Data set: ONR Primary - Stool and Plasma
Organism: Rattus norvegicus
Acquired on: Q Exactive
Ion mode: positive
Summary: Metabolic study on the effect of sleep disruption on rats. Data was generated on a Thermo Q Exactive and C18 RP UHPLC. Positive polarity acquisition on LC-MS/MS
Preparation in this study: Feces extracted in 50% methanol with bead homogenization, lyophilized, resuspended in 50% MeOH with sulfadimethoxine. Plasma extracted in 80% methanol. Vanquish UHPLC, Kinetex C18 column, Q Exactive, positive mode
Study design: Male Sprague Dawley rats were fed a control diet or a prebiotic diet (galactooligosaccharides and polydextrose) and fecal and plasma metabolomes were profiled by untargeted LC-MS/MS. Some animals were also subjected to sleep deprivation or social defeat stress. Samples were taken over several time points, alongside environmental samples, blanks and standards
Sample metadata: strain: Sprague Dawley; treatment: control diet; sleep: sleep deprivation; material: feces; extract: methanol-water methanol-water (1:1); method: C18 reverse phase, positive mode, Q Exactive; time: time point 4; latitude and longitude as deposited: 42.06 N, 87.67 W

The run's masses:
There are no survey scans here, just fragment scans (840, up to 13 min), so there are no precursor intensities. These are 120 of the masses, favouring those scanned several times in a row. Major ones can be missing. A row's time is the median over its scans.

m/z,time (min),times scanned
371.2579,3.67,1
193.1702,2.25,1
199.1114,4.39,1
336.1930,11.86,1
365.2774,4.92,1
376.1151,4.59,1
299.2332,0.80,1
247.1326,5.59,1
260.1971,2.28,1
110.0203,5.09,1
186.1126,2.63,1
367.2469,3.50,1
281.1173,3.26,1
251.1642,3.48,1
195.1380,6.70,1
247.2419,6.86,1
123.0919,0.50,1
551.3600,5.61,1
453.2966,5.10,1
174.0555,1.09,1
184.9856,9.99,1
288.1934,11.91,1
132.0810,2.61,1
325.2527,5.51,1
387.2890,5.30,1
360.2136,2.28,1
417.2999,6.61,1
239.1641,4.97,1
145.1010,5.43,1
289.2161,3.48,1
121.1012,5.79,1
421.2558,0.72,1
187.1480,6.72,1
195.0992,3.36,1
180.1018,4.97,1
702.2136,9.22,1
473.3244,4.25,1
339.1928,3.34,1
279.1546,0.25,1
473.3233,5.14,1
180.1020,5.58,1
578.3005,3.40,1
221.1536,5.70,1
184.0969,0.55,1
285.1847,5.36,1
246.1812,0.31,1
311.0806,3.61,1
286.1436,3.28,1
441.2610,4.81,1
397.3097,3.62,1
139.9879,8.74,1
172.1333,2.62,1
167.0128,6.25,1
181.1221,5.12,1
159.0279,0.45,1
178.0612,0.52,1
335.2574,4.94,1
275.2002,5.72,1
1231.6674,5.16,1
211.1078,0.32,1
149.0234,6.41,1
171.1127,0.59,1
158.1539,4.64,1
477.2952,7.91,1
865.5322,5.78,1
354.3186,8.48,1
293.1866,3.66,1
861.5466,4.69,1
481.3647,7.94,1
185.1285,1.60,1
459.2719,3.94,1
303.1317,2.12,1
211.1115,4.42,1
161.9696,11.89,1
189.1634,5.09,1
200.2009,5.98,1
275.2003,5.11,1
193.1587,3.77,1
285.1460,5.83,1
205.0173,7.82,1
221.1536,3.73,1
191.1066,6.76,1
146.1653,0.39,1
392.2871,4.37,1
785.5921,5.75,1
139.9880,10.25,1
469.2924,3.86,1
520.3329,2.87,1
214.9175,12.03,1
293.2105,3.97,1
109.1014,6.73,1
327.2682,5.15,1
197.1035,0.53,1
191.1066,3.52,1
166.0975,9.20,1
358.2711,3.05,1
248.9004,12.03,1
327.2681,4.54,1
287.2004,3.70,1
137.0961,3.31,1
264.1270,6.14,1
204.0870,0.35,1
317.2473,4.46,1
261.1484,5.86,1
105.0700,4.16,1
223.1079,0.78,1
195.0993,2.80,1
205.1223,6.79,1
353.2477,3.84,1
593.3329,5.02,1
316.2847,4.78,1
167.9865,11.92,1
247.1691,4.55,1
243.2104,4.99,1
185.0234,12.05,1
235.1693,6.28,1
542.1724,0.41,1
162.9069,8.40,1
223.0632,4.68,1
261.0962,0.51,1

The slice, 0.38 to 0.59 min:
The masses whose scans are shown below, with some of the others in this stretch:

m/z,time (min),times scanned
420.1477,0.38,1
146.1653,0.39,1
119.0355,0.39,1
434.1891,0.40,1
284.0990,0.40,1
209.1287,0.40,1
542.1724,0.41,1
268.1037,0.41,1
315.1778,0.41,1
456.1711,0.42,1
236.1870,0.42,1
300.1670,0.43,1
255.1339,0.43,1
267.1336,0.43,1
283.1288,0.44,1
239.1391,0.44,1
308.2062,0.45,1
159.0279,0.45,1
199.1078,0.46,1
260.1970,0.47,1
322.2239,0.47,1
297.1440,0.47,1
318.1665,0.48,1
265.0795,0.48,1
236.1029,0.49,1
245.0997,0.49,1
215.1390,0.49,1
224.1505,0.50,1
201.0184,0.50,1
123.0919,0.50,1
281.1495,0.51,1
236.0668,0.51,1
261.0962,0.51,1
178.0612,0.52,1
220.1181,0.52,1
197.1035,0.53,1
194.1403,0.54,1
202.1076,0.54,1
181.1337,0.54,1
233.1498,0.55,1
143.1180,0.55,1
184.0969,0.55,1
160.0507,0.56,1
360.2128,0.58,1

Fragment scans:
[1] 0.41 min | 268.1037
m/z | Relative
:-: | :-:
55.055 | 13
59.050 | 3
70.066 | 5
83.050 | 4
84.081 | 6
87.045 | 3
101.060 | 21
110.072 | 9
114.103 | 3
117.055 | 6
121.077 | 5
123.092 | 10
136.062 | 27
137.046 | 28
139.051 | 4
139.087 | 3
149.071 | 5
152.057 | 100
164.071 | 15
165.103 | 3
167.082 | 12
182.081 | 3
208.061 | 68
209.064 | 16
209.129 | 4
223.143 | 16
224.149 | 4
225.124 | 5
Ion C10H14N5O4+, likely [M+H]+ of C10H13N5O4; structure open.
Ranked candidates for C10H13N5O4 [M+H]+: 2'-Deoxyguanosine, N=c1nc(O)c2ncn(C3CC(O)C(CO)O3)c2[nH]1 0.35; Nc1nc2nn(C3CC(O)C(CO)O3)cc2c(=O)[nH]1 0.05; Nc1nc(=O)c2ncn(C3OC(CO)CC3O)c2[nH]1 0.04; Oxetanocin G, N=c1nc(O)c2ncn(C3OC(CO)C3CO)c2[nH]1 0.03; not listed 0.53
Peak formulas, by exact mass: 55.055: C4H7+; 70.066: C4H8N+; 83.050: C5H7O+; 84.081: C5H10N+; 101.060: C5H9O2+; 110.072: C5H8N3+; 117.055: C5H9O3+; 121.077: C7H9N2+; 123.092: C7H11N2+; 136.062: C5H6N5+; 137.046: C5H5N4O+; 149.071: C8H9N2O+; 152.057: C5H6N5O+; 167.082: C8H11N2O2+

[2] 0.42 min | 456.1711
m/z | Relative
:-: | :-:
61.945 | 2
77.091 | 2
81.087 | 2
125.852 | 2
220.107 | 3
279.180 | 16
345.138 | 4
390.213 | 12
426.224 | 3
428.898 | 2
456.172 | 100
Ion C17H31N5NaO4S2+, likely [M+Na]+ of C17H31N5O4S2; structure open. This ion alone may not settle the call.
Peak formulas, by exact mass: 279.180: C12H24N4NaO2+; 390.213: C17H29N5NaO4+; 456.172: precursor

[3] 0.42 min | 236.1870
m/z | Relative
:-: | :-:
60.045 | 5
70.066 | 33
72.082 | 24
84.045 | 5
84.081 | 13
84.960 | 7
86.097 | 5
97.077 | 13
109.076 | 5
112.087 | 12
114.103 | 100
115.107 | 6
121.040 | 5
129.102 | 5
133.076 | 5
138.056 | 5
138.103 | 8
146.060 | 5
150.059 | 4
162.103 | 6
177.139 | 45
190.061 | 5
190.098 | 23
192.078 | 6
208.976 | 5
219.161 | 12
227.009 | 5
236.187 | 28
Ion formula probably C12H22N5+.
Peak formulas, by exact mass: 70.066: C4H8N+; 72.082: C4H10N+; 84.081: C5H10N+; 86.097: C5H12N+; 97.077: C5H9N2+; 109.076: C6H9N2+; 112.087: C5H10N3+; 114.103: C5H12N3+; 133.076: C8H9N2+; 138.103: C7H12N3+; 162.103: C9H12N3+; 177.139: C11H17N2+; 219.161: C12H19N4+; 236.187: precursor

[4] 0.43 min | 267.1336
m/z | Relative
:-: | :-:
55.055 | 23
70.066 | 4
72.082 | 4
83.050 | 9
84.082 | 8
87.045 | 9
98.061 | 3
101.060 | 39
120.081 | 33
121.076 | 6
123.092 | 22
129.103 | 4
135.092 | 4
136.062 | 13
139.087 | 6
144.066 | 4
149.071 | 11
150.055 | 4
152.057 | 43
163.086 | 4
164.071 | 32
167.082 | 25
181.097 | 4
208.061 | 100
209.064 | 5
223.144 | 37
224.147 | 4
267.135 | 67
Ion formula probably C13H19N2O4+. A better scan would help confirm this.
Peak formulas, by exact mass: 55.055: C4H7+; 70.066: C4H8N+; 83.050: C5H7O+; 84.082: C5H10N+; 87.045: C4H7O2+; 101.060: C5H9O2+; 120.081: C8H10N+; 121.076: C7H9N2+; 123.092: C7H11N2+; 135.092: C8H11N2+; 139.087: C7H11N2O+; 149.071: C8H9N2O+; 150.055: C8H8NO2+; 163.086: C9H11N2O+; 164.071: C9H10NO2+; 167.082: C8H11N2O2+; 181.097: C9H13N2O2+; 208.061: C10H10NO4+; 223.144: C12H19N2O2+; 267.135: precursor

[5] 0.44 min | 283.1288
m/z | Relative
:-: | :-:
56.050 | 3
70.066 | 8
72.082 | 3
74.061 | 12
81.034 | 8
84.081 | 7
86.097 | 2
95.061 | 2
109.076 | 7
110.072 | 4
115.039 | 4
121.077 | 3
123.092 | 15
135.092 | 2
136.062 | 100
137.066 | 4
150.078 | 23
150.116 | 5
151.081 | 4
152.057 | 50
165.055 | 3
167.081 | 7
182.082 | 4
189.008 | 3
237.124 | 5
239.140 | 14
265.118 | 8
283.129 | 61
Ion formula C13H19N2O5+; adduct and structure open. A better scan would help confirm this.

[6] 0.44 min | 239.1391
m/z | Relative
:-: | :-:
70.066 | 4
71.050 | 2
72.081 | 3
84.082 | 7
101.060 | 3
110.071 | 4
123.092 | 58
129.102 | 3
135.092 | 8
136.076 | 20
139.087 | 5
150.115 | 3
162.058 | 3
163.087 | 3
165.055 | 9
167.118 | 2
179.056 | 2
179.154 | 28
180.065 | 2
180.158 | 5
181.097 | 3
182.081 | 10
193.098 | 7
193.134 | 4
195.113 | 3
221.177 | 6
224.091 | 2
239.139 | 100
Tentatively NCCCNC(Cc1ccc(O)cc1)C(=O)O or a related isomer (C12H18N2O3, [M+H]+).
Ranked candidates for C12H18N2O3 [M+H]+: NCCCNC(Cc1ccc(O)cc1)C(=O)O 0.38; not listed 0.62
Peak formulas, by exact mass: 70.066: C4H8N+; 72.081: C4H10N+; 84.082: C5H10N+; 101.060: C5H9O2+; 123.092: C7H11N2+; 129.102: C6H13N2O+; 135.092: C8H11N2+; 136.076: C8H10NO+; 139.087: C7H11N2O+; 163.087: C9H11N2O+; 165.055: C9H9O3+; 181.097: C9H13N2O2+; 182.081: C9H12NO3+; 193.098: C10H13N2O2+; 193.134: C11H17N2O+; 195.113: C10H15N2O2+; 239.139: precursor

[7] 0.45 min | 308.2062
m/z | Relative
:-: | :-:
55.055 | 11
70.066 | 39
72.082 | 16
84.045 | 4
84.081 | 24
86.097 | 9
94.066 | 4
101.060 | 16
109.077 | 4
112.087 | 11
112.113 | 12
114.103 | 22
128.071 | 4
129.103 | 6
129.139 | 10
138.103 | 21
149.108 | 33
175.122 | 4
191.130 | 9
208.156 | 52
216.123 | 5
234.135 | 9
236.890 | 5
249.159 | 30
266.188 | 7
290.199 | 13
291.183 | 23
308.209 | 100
Small ions: 138.103 C7H12N3+, 129.139 C7H17N2+, 129.103 C6H13N2O+, 114.103 C5H12N3+, 112.113 C7H14N+, 112.087 C5H10N3+, 109.077 C6H9N2+, 101.060 C5H9O2+, 94.066 C6H8N+, 86.097 C5H12N+, 84.081 C5H10N+, 84.045 C4H6NO+, 72.082 C4H10N+, 70.066 C4H8N+.

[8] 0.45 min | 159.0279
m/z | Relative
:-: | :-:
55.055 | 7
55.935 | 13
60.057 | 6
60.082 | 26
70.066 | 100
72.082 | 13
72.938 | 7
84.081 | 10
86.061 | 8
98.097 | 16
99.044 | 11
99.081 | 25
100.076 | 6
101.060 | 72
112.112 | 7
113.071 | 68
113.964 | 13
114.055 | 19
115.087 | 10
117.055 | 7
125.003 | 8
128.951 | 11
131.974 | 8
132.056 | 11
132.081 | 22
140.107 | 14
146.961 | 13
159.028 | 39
Likely inorganic or metal-containing ion. A better scan would help confirm this.

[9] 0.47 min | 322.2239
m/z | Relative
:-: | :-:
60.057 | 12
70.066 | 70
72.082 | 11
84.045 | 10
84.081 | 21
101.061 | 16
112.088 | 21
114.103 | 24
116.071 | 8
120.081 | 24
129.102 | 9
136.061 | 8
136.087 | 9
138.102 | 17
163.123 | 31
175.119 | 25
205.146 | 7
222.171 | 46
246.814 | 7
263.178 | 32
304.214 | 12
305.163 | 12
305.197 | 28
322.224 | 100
Mass differences fit NH3 to 305.197, H2O to 304.214. Small ions: 163.123 C10H15N2+, 138.102 C7H12N3+, 136.087 C7H10N3+, 120.081 C8H10N+, 116.071 C5H10NO2+, 114.103 C5H12N3+, 112.088 C5H10N3+, 101.061 C5H9O2+, 84.081 C5H10N+, 84.045 C4H6NO+, 72.082 C4H10N+, 70.066 C4H8N+.

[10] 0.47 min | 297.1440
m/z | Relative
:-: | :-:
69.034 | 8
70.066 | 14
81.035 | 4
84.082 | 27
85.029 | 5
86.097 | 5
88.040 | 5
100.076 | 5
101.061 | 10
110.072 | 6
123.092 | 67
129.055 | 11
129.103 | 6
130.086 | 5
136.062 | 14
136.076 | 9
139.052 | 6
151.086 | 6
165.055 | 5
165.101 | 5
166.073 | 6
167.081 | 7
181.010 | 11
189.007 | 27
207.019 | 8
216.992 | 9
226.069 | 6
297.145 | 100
Ion C14H21N2O5+, likely [M+H]+ of C14H20N2O5; structure open. A better scan would help confirm this.
Ranked candidates for C14H20N2O5 [M+H]+: CC(=O)NC(CCCCn1cc(O)c(=O)cc1C)C(=O)O (in silico) 0.07; CC(=O)NC(CCCCn1ccc(=O)c(O)c1C)C(=O)O (in silico) 0.03; not listed 0.90
Peak formulas, by exact mass: 69.034: C4H5O+; 70.066: C4H8N+; 81.035: C5H5O+; 84.082: C5H10N+; 85.029: C4H5O2+; 86.097: C5H12N+; 88.040: C3H6NO2+; 100.076: C5H10NO+; 101.061: C5H9O2+; 123.092: C7H11N2+; 129.055: C6H9O3+; 129.103: C6H13N2O+; 130.086: C6H12NO2+; 136.076: C8H10NO+; 151.086: C8H11N2O+; 165.055: C9H9O3+; 167.081: C8H11N2O2+; 297.145: precursor

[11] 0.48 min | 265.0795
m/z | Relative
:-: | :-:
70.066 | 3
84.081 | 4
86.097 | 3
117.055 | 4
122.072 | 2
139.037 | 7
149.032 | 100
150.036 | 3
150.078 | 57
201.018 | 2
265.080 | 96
Likely Thymidine, Cc1cn(C2CC(O)C(CO)O2)c(=O)[nH]c1=O (C10H14N2O5, [M+Na]+). Class: Pyrimidine nucleosides.
Ranked candidates for C10H14N2O5 [M+Na]+: Thymidine, Cc1cn(C2CC(O)C(CO)O2)c(=O)[nH]c1=O 0.79; not listed 0.21
Peak formulas, by exact mass: 84.081: C5H10N+; 139.037: C5H8NaO3+; 149.032: C5H6N2NaO2+; 265.080: precursor

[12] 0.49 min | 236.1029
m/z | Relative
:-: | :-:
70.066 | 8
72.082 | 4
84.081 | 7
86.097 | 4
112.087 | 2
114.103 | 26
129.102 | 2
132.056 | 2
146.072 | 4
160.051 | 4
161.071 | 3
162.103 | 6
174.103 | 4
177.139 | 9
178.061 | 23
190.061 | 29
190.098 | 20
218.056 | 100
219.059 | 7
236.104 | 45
Ion formula C11H14N3O3+; adduct and structure open. A better scan would help confirm this.

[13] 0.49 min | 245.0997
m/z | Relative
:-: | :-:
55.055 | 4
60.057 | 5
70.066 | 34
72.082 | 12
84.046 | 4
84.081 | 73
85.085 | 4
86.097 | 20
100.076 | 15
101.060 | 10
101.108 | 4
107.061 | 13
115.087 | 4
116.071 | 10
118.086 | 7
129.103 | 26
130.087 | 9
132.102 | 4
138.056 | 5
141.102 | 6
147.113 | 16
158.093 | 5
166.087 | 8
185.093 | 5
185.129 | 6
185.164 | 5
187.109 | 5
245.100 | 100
Small ions: 129.103 C6H13N2O+, 116.071 C5H10NO2+, 107.061 C6H7N2+, 101.060 C5H9O2+, 100.076 C5H10NO+, 86.097 C5H12N+, 84.081 C5H10N+, 72.082 C4H10N+.

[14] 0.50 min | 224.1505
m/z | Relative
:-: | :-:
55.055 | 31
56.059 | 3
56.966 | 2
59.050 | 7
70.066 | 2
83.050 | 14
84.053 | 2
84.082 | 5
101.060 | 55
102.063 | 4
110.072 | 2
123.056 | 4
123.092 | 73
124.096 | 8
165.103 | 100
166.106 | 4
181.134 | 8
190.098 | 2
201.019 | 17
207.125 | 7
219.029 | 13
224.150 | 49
Ion C10H18N5O+, likely [M+H]+ of C10H17N5O; structure open.
Peak formulas, by exact mass: 55.055: C4H7+; 59.050: C3H7O+; 83.050: C5H7O+; 84.082: C5H10N+; 123.092: C7H11N2+; 165.103: C9H13N2O+; 207.125: C10H15N4O+; 224.150: precursor

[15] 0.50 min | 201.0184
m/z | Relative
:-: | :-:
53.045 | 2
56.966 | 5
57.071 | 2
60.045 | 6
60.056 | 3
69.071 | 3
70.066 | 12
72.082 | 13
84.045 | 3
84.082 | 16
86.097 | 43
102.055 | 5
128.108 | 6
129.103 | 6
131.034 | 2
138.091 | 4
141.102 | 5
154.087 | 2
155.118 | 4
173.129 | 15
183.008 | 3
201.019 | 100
Small ions: 84.045 C4H6NO+, 60.045 C2H6NO+.

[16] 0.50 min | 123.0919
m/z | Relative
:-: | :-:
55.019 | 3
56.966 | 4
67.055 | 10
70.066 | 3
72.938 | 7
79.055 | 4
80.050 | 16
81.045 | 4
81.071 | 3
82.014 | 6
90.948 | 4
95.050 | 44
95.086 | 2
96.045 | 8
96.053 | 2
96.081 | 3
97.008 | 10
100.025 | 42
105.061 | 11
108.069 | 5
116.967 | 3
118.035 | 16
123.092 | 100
Ion formula probably C7H11N2+. The call may need more than this one scan.

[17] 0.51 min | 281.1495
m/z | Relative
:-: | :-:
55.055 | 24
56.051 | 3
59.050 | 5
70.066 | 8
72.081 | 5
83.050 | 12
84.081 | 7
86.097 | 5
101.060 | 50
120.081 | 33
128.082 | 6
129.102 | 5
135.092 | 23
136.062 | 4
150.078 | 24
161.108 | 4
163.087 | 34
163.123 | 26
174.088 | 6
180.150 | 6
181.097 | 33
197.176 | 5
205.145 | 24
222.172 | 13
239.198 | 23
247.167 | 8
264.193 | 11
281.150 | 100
Ion formula C14H21N2O4+; adduct and structure open. Class: Carboxylic acids and derivatives. A better scan would help confirm this.
Peak formulas, by exact mass: 55.055: C4H7+; 59.050: C3H7O+; 70.066: C4H8N+; 72.081: C4H10N+; 83.050: C5H7O+; 84.081: C5H10N+; 86.097: C5H12N+; 101.060: C5H9O2+; 120.081: C8H10N+; 129.102: C6H13N2O+; 135.092: C8H11N2+; 161.108: C10H13N2+; 163.087: C9H11N2O+; 163.123: C10H15N2+; 181.097: C9H13N2O2+; 281.150: precursor

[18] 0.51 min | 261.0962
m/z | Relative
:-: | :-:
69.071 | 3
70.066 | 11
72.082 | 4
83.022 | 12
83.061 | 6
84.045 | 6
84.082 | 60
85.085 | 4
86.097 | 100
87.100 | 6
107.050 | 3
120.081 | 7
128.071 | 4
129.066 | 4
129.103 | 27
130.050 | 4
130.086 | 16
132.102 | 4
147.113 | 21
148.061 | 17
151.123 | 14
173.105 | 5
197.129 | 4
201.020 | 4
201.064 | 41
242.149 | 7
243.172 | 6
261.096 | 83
Small ions: 130.086 C6H12NO2+, 129.103 C6H13N2O+, 86.097 C5H12N+, 84.082 C5H10N+, 84.045 C4H6NO+, 83.061 C4H7N2+, 70.066 C4H8N+.

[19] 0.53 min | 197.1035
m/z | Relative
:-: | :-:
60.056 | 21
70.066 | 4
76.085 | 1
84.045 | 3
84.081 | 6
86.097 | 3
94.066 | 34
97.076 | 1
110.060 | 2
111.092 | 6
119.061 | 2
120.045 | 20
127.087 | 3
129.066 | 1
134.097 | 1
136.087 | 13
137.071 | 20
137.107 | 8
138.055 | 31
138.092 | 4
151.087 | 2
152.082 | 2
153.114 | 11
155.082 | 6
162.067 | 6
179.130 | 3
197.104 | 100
Ion formula probably C8H13N4O2+.
Peak formulas, by exact mass: 70.066: C4H8N+; 84.045: C4H6NO+; 84.081: C5H10N+; 86.097: C5H12N+; 94.066: C6H8N+; 97.076: C5H9N2+; 110.060: C6H8NO+; 111.092: C6H11N2+; 119.061: C7H7N2+; 120.045: C7H6NO+; 127.087: C6H11N2O+; 129.066: C5H9N2O2+; 136.087: C7H10N3+; 137.071: C7H9N2O+; 138.055: C7H8NO2+; 152.082: C7H10N3O+; 153.114: C7H13N4+; 155.082: C7H11N2O2+; 162.067: C8H8N3O+; 197.104: precursor

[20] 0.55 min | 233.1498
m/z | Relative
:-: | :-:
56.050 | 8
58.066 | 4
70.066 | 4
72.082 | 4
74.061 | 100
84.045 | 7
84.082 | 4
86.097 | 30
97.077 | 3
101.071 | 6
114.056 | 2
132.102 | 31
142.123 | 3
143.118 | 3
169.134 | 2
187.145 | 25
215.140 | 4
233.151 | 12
Ion C10H21N2O4+, likely [M+H]+ of C10H20N2O4; structure open.
Peak formulas, by exact mass: 56.050: C3H6N+; 58.066: C3H8N+; 74.061: C3H8NO+; 84.045: C4H6NO+; 84.082: C5H10N+; 86.097: C5H12N+; 101.071: C4H9N2O+; 132.102: C6H14NO2+; 187.145: C9H19N2O2+; 215.140: C10H19N2O3+; 233.151: precursor

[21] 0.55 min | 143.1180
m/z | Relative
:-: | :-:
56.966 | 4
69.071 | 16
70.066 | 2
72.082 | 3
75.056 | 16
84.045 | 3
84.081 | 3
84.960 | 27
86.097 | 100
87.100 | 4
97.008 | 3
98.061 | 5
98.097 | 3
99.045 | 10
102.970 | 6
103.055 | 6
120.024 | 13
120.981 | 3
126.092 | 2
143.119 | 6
Ion C7H15N2O+, likely [M+H]+ of C7H14N2O; structure open. Class: Carboxylic acids and derivatives.
Peak formulas, by exact mass: 69.071: C5H9+; 75.056: C2H7N2O+; 86.097: C5H12N+; 98.061: C5H8NO+; 143.119: precursor

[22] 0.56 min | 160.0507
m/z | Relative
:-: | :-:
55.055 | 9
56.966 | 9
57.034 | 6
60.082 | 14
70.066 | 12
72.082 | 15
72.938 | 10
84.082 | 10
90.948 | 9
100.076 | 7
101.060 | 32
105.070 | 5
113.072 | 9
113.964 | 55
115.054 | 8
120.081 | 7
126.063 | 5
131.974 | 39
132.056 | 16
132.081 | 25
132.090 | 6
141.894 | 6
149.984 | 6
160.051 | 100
Ion formula C8H6N3O+; adduct and structure open. This ion alone may not settle the call.

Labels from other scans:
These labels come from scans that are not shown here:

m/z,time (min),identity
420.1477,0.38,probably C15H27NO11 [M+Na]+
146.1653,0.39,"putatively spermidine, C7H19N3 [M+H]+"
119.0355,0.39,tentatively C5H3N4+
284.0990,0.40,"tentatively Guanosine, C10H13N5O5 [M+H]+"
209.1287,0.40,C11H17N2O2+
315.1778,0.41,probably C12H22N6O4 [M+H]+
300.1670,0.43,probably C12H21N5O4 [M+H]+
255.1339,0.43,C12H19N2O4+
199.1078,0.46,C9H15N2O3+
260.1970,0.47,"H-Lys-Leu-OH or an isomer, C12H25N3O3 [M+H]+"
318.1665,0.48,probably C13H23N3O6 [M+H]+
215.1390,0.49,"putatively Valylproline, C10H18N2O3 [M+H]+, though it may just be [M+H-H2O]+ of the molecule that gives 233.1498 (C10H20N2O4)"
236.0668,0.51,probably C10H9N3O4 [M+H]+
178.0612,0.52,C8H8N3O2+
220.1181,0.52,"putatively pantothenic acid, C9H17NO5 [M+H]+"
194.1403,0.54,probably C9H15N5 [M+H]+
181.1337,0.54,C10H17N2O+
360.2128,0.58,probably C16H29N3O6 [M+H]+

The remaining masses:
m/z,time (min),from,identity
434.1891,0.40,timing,probably [M+H]+ of the molecule that gives 456.1711 (C17H31N5O4S2)
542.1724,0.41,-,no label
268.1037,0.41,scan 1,probably C10H13N5O4 [M+H]+
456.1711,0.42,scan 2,probably C17H31N5O4S2 [M+Na]+
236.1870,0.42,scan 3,tentatively C12H22N5+
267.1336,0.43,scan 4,tentatively C13H19N2O4+
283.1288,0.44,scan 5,probably C13H19N2O5+
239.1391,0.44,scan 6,"tentatively NCCCNC(Cc1ccc(O)cc1)C(=O)O or an isomer, C12H18N2O3 [M+H]+"
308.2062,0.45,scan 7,no label
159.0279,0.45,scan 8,probably an inorganic or metal-containing ion
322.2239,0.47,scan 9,no label
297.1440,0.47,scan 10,probably C14H20N2O5 [M+H]+
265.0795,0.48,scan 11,"likely Thymidine, C10H14N2O5 [M+Na]+"
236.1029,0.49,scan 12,probably C11H14N3O3+
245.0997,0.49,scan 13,no label
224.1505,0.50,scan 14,probably C10H17N5O [M+H]+
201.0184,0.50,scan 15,no label
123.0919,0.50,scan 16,tentatively C7H11N2+
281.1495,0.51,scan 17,probably C14H21N2O4+
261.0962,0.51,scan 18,no label
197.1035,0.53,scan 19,tentatively C8H13N4O2+
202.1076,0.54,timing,probably [M+H-H2O]+ of the molecule that gives 220.1181 (putatively pantothenic acid)
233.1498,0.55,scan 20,probably C10H20N2O4 [M+H]+
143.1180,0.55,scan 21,probably C7H14N2O [M+H]+
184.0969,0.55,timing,probably [M+H-2H2O]+ of the molecule that gives 220.1181 (putatively pantothenic acid)
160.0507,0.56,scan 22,probably C8H6N3O+

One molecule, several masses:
- At 0.42 min, 2 masses probably come from one molecule, C17H31N5O4S2: 456.1711 [M+Na]+ and 434.1891 [M+H]+.
- At 0.52 min, 3 masses probably come from one molecule, putatively pantothenic acid (C9H17NO5): 220.1181 [M+H]+, 202.1076 [M+H-H2O]+ and 184.0969 [M+H-2H2O]+.